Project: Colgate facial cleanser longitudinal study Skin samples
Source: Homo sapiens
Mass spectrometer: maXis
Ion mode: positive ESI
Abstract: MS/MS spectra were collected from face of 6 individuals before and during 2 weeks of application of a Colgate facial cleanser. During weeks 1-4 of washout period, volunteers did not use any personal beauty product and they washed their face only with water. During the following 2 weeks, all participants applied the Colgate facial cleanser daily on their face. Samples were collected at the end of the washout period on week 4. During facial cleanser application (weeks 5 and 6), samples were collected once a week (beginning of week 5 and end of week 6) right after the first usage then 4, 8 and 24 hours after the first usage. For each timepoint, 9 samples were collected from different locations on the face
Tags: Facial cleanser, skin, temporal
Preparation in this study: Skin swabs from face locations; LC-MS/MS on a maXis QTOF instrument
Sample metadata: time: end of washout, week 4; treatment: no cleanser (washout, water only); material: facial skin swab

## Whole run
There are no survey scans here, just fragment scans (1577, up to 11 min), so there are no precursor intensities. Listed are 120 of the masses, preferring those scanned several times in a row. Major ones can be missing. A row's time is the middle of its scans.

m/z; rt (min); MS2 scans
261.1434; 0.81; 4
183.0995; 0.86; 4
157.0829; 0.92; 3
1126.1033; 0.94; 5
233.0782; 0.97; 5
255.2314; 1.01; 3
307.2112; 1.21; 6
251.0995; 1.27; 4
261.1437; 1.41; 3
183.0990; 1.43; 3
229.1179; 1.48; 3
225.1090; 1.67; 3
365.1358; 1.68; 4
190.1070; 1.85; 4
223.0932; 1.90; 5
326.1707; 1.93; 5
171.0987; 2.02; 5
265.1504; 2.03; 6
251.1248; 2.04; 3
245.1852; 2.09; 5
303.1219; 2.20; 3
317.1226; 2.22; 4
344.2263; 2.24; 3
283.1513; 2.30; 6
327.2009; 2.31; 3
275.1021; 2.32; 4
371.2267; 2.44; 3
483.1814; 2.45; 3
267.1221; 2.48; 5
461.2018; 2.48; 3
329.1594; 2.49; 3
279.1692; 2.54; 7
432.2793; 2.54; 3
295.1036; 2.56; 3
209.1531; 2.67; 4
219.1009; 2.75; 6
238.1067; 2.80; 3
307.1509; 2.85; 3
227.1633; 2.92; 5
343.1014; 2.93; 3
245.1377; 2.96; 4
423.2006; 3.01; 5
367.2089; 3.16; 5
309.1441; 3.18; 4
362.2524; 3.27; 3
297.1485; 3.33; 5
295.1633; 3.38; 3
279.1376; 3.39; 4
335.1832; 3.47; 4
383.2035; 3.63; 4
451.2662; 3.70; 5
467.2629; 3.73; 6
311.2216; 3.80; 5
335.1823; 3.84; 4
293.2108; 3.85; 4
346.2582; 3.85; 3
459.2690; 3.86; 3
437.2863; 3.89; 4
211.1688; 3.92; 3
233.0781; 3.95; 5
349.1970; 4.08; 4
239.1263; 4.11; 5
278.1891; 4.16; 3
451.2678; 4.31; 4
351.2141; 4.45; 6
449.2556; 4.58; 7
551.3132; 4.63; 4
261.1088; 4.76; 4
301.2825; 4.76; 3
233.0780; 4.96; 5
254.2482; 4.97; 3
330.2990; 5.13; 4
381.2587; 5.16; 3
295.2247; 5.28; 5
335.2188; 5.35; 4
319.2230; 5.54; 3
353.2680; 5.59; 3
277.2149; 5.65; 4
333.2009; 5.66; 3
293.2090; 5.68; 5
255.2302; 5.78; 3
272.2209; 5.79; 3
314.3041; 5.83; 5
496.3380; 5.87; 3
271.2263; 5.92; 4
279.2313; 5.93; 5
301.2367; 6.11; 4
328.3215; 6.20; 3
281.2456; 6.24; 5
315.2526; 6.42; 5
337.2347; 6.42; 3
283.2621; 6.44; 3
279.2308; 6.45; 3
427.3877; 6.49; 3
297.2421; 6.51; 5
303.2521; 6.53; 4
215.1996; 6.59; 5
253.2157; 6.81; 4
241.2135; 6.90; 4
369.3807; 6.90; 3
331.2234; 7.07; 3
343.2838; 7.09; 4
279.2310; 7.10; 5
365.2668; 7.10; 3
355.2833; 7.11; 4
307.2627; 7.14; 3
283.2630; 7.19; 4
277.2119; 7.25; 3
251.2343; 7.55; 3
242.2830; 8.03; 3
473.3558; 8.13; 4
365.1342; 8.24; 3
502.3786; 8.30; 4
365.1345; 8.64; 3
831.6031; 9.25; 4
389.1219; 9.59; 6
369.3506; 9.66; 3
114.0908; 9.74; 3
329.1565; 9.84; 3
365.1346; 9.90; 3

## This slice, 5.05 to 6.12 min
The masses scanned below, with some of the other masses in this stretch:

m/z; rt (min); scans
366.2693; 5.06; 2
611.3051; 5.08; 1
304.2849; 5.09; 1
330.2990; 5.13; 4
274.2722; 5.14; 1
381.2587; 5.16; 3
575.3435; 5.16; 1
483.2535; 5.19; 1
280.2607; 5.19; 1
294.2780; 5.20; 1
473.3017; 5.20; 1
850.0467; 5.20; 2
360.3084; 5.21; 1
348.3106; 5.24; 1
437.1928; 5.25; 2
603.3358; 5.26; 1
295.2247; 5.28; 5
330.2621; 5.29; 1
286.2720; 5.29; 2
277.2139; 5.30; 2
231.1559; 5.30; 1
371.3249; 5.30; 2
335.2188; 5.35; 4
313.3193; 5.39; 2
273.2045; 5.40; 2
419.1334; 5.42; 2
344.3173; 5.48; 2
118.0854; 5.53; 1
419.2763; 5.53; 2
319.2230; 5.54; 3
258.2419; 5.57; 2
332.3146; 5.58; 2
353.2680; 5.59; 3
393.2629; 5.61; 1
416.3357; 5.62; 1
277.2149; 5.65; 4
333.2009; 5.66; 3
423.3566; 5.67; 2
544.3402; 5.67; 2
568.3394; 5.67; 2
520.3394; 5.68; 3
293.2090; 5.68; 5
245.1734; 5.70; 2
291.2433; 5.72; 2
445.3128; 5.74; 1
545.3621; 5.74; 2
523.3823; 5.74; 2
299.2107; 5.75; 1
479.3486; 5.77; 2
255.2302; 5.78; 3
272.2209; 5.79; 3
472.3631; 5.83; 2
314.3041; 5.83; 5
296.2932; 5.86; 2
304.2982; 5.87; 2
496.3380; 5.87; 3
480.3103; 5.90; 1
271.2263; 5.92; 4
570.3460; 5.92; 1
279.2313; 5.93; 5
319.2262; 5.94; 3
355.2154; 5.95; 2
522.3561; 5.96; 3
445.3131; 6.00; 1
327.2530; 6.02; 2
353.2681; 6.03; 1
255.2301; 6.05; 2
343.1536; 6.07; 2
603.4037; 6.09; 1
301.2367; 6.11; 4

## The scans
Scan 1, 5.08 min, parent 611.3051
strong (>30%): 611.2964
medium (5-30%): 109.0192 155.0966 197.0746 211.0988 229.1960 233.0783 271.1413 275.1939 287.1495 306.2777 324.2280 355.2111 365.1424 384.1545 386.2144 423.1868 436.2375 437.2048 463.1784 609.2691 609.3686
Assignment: Ion formula C29H48NaO12+; adduct and structure open. This ion alone may not settle the call.

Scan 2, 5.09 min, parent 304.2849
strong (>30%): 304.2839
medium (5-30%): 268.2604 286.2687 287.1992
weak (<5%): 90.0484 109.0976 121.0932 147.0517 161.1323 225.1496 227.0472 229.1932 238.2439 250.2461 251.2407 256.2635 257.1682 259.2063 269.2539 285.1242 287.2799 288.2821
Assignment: Best ion formula, uncertain: C17H38NO3+.

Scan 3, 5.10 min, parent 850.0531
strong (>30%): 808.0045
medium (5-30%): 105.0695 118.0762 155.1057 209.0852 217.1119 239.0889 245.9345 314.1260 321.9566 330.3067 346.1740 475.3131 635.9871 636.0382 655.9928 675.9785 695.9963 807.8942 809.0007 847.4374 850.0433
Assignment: Losses from the precursor: C3H6 to 808.0045. Small ions: 105.0695 C8H9+.

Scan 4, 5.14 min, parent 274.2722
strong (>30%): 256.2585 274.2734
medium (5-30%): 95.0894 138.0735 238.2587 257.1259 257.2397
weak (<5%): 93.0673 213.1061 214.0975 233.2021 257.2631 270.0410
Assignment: Ion formula C16H36NO2+; adduct and structure open. A better scan would help confirm this.

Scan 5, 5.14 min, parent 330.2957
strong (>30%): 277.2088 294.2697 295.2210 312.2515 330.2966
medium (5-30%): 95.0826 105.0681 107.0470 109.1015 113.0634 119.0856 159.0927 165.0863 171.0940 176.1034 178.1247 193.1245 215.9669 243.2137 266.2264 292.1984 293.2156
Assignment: Small ions: 119.0856 C9H11+, 109.1015 C8H13+.

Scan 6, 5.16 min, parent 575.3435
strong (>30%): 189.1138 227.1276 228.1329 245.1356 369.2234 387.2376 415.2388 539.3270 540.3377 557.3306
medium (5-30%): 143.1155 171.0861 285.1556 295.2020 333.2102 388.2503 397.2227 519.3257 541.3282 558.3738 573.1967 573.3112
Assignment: Best ion formula, uncertain: C29H51O11+.
Peaks: m/z 557.3306 C29H49O10+ (H2O lost); m/z 397.2227 C21H33O7+; m/z 387.2376 C20H35O7+; m/z 369.2234 C20H33O6+; m/z 295.2020 C21H27O+; m/z 285.1556 C11H25O8+; m/z 245.1356 C12H21O5+; m/z 227.1276 C12H19O4+

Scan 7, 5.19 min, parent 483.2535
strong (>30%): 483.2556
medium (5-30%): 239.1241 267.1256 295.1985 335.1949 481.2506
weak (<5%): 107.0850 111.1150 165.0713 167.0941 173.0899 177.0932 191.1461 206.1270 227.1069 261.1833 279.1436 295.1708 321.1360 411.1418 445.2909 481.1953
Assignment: Best ion formula, uncertain: C23H40NaO9+. This ion alone may not settle the call.

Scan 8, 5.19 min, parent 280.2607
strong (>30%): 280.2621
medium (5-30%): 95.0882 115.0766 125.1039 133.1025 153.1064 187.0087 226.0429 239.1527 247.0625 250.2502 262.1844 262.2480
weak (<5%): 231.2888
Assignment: Best ion formula, uncertain: C18H34NO+. A better scan would help confirm this.

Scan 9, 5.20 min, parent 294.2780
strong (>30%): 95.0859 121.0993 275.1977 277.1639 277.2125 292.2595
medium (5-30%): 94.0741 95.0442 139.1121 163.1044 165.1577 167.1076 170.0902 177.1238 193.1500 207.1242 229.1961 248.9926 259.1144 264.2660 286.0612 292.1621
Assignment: Losses from the precursor: CH2O to 264.2660. Small ions: 139.1121 C9H15O+, 95.0859 C7H11+.

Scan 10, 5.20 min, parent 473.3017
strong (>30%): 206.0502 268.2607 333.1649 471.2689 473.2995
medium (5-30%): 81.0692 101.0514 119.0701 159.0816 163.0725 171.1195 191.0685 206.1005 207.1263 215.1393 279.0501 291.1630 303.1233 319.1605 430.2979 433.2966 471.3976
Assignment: Best ion formula, uncertain: C22H46N2NaO5S+. This ion alone may not settle the call. (p = 0.65).
Peaks: m/z 473.2995 C22H46N2NaO5S+ (precursor); m/z 430.2979 C21H45NNaO4S+ (HNCO lost); m/z 303.1233 C12H24NaO5S+; m/z 291.1630 C14H27O4S+; m/z 268.2607 C17H34NO+; m/z 171.1195 C10H19S+; m/z 119.0701 C5H11O3+; m/z 81.0692 C6H9+

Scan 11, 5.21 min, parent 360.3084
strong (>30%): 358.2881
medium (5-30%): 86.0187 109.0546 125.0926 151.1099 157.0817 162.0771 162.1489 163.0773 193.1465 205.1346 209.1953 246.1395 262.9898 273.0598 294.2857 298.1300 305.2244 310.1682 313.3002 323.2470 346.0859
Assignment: Best ion formula, uncertain: C20H42NO4+. A better scan would help confirm this. Some main peaks are unassigned, so the spectrum may be mixed.

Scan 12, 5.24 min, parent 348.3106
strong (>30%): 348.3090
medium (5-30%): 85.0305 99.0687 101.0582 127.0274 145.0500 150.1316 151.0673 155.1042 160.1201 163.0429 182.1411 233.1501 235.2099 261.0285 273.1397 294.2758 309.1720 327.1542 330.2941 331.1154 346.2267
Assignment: Best ion formula, uncertain: C19H42NO4+. A better scan would help confirm this.

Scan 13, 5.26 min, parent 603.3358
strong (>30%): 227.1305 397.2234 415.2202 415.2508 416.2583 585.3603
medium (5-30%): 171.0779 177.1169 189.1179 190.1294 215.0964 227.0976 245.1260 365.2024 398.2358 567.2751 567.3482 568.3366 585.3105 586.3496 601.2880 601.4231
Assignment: Ion formula C30H51O12+; adduct and structure open. A better scan would help confirm this.

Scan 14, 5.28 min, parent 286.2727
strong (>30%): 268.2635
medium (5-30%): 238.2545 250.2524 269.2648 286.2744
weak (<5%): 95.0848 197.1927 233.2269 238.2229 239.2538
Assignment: Tentatively 1-aminoheptadec-3-ene-1,2-diol, CCCCCCCCCCCCCC=CC(O)C(N)O or a related isomer (C17H35NO2, [M+H]+). (p = 0.52).
Peaks: m/z 286.2744 C17H36NO2+ (precursor); m/z 268.2635 C17H34NO+ (H2O lost); m/z 250.2524 C17H32N+ (2 H2O lost)

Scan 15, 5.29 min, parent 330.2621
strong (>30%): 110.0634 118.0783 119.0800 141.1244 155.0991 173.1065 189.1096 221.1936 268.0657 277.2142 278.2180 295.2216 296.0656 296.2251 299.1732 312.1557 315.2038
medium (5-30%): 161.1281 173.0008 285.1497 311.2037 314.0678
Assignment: Best ion formula, uncertain: C18H36NO4+.

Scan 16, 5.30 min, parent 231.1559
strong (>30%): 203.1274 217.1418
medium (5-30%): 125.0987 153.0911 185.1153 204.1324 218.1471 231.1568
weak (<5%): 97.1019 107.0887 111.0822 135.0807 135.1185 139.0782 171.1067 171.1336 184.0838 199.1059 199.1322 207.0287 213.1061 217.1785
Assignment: C12H23O4+; most likely C12H22O4 as [M+H]+. No structure assigned. (p = 0.70).
Ranked candidates for C12H22O4 [M+H]+: 0.21 9-O-ethyl 1-O-methyl nonanedioate, CCOC(=O)CCCCCCCC(=O)OC; 0.06 ethyl 5-acetyloxyoctanoate, CCCC(CCCC(=O)OCC)OC(C)=O; 0.04 ethyl 8-acetyloxyoctanoate, CCOC(=O)CCCCCCCOC(C)=O; 0.69 not listed
Peaks: m/z 231.1568 C12H23O4+ (precursor); m/z 217.1418 C11H21O4+ (CH2 lost); m/z 203.1274 C10H19O4+ (C2H4 lost); m/z 199.1322 C11H19O3+ (CH4O lost); m/z 185.1153 C10H17O3+ (C2H6O lost); m/z 153.0911 C9H13O2+

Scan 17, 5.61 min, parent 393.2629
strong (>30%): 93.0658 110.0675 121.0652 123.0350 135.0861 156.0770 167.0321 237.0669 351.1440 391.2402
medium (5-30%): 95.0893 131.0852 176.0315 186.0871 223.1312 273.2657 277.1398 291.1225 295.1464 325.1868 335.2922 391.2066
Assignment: Small ions: 131.0852 C10H11+, 121.0652 C8H9O+.

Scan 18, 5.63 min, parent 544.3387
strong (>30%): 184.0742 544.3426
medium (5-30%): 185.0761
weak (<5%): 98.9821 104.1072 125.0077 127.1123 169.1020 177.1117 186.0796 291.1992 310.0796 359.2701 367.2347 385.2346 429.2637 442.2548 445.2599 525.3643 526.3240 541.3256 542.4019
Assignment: Fragments are those of a lysophosphatidylcholine. Mass fits LPC 20:4, C28H50NO7P, as [M+H]+.

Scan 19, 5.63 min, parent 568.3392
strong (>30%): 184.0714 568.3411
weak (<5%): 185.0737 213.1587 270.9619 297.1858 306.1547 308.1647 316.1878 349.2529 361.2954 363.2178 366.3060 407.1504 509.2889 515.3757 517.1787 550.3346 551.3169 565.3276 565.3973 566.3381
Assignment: Tentatively the lipid LPC 22:6 (C30H50NO7P, [M+H]+). (p = 0.58).
Peaks: m/z 184.0714 C5H15NO4P+

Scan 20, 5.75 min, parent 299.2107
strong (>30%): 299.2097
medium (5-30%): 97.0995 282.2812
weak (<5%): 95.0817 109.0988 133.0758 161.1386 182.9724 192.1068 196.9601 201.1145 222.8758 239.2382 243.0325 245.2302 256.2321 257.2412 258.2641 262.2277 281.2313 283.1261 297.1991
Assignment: Best ion formula, uncertain: C19H27N2O+.

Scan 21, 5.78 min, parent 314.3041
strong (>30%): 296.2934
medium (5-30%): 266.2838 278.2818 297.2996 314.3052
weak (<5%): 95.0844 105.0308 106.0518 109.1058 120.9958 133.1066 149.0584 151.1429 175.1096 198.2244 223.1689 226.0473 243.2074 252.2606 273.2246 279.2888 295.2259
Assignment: C19H40NO2+; most likely C19H39NO2 as [M+H]+. No structure assigned. (p = 0.96).
Peaks: m/z 314.3052 C19H40NO2+ (precursor); m/z 296.2934 C19H38NO+ (H2O lost); m/z 278.2818 C19H36N+ (2 H2O lost); m/z 266.2838 C18H36N+ (CH4O2 lost)

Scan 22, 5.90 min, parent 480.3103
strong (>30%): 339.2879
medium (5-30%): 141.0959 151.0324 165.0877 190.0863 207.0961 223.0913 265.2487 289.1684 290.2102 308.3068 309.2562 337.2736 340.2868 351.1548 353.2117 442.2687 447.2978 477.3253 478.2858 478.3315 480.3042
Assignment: Level 3: LPE 18:1 | C23H46NO7P | [M+H]+.
Peaks: m/z 480.3042 C23H47NO7P+ (precursor); m/z 351.1548 C15H28O7P+; m/z 339.2879 C21H39O3+; m/z 337.2736 C21H37O3+; m/z 190.0863 C11H12NO2+

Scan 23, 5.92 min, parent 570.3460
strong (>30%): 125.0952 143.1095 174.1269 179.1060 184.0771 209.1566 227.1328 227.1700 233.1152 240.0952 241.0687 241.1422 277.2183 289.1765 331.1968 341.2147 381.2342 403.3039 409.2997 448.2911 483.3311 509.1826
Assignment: Formula C29H46F3N5OS ([M+H]+), rings plus double bonds: 8. No structure assigned.
Peaks: m/z 277.2183 C13H27F2N4+; m/z 209.1566 C8H19F2N4+; m/z 125.0952 C8H13O+

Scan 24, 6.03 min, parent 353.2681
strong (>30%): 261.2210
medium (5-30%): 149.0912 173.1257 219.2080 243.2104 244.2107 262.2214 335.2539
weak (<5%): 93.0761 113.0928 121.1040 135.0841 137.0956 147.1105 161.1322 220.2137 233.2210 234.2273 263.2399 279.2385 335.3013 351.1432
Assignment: C21H37O4+; most likely C21H36O4 as [M+H]+. No structure assigned. (p = 0.94).
Peaks: m/z 335.2539 C21H35O3+ (H2O lost); m/z 261.2210 C18H29O+ (C3H8O3 lost); m/z 243.2104 C18H27+; m/z 161.1322 C12H17+

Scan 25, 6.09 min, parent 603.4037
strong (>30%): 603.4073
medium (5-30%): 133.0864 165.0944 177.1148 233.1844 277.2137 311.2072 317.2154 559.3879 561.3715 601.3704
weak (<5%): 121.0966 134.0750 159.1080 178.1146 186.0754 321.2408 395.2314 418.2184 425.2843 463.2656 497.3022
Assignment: Best ion formula, uncertain: C32H59O10+. This ion alone may not settle the call.

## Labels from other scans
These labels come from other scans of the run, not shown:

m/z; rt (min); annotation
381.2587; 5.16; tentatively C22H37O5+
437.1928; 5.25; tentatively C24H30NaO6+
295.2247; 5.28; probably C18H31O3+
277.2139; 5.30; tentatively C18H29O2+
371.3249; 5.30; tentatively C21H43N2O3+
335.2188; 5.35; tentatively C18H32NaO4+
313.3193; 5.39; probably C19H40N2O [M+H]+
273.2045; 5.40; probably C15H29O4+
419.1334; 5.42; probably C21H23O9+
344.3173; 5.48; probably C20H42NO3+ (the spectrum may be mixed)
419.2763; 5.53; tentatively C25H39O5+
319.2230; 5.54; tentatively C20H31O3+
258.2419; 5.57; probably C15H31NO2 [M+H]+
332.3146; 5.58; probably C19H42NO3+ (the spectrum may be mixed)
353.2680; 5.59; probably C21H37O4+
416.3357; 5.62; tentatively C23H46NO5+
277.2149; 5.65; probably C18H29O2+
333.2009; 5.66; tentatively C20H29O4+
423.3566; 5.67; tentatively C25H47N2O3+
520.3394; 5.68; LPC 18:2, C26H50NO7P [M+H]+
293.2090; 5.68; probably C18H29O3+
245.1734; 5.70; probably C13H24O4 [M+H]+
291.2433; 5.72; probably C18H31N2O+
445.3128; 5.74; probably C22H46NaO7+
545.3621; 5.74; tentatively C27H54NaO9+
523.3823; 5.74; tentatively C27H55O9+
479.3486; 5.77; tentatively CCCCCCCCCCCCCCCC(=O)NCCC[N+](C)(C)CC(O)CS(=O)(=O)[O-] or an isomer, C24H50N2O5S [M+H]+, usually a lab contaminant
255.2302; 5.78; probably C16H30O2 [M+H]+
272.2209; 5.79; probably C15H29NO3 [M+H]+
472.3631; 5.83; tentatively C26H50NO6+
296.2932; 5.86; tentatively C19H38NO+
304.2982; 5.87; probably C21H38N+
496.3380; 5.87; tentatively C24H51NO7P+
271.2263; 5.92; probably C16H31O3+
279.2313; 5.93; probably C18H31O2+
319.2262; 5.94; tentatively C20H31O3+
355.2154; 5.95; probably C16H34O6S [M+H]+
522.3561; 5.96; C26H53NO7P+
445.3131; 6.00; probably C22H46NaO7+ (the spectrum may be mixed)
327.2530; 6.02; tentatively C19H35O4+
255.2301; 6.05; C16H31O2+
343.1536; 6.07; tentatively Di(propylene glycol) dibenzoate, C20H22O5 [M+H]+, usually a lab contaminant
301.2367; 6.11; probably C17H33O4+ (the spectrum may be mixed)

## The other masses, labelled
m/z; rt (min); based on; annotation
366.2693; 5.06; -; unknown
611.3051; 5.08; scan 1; probably C29H48NaO12+
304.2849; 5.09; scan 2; tentatively C17H38NO3+
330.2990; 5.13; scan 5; unknown
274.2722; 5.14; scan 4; probably C16H36NO2+
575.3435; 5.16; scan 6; tentatively C29H51O11+
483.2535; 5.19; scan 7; tentatively C23H40NaO9+
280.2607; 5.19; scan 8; tentatively C18H34NO+
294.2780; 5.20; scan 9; unknown
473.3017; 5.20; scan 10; tentatively C22H46N2NaO5S+
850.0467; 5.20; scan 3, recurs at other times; unknown (perhaps background, or a peak's tail)
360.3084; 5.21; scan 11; tentatively C20H42NO4+ (the spectrum may be mixed)
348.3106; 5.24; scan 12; tentatively C19H42NO4+
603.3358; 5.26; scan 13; probably C30H51O12+
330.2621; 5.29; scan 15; tentatively C18H36NO4+
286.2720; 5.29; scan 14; tentatively 1-aminoheptadec-3-ene-1,2-diol or an isomer, C17H35NO2 [M+H]+
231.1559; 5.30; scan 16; probably C12H22O4 [M+H]+
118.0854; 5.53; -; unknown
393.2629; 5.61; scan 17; unknown
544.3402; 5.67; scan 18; LPC 20:4, C28H50NO7P [M+H]+
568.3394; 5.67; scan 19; tentatively LPC 22:6, C30H50NO7P [M+H]+
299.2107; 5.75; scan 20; tentatively C19H27N2O+
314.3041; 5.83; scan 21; probably C19H39NO2 [M+H]+
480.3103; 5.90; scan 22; LPE 18:1, C23H46NO7P [M+H]+
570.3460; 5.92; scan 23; probably C29H46F3N5OS [M+H]+
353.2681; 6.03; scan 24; probably C21H36O4 [M+H]+
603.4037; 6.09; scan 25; tentatively C32H59O10+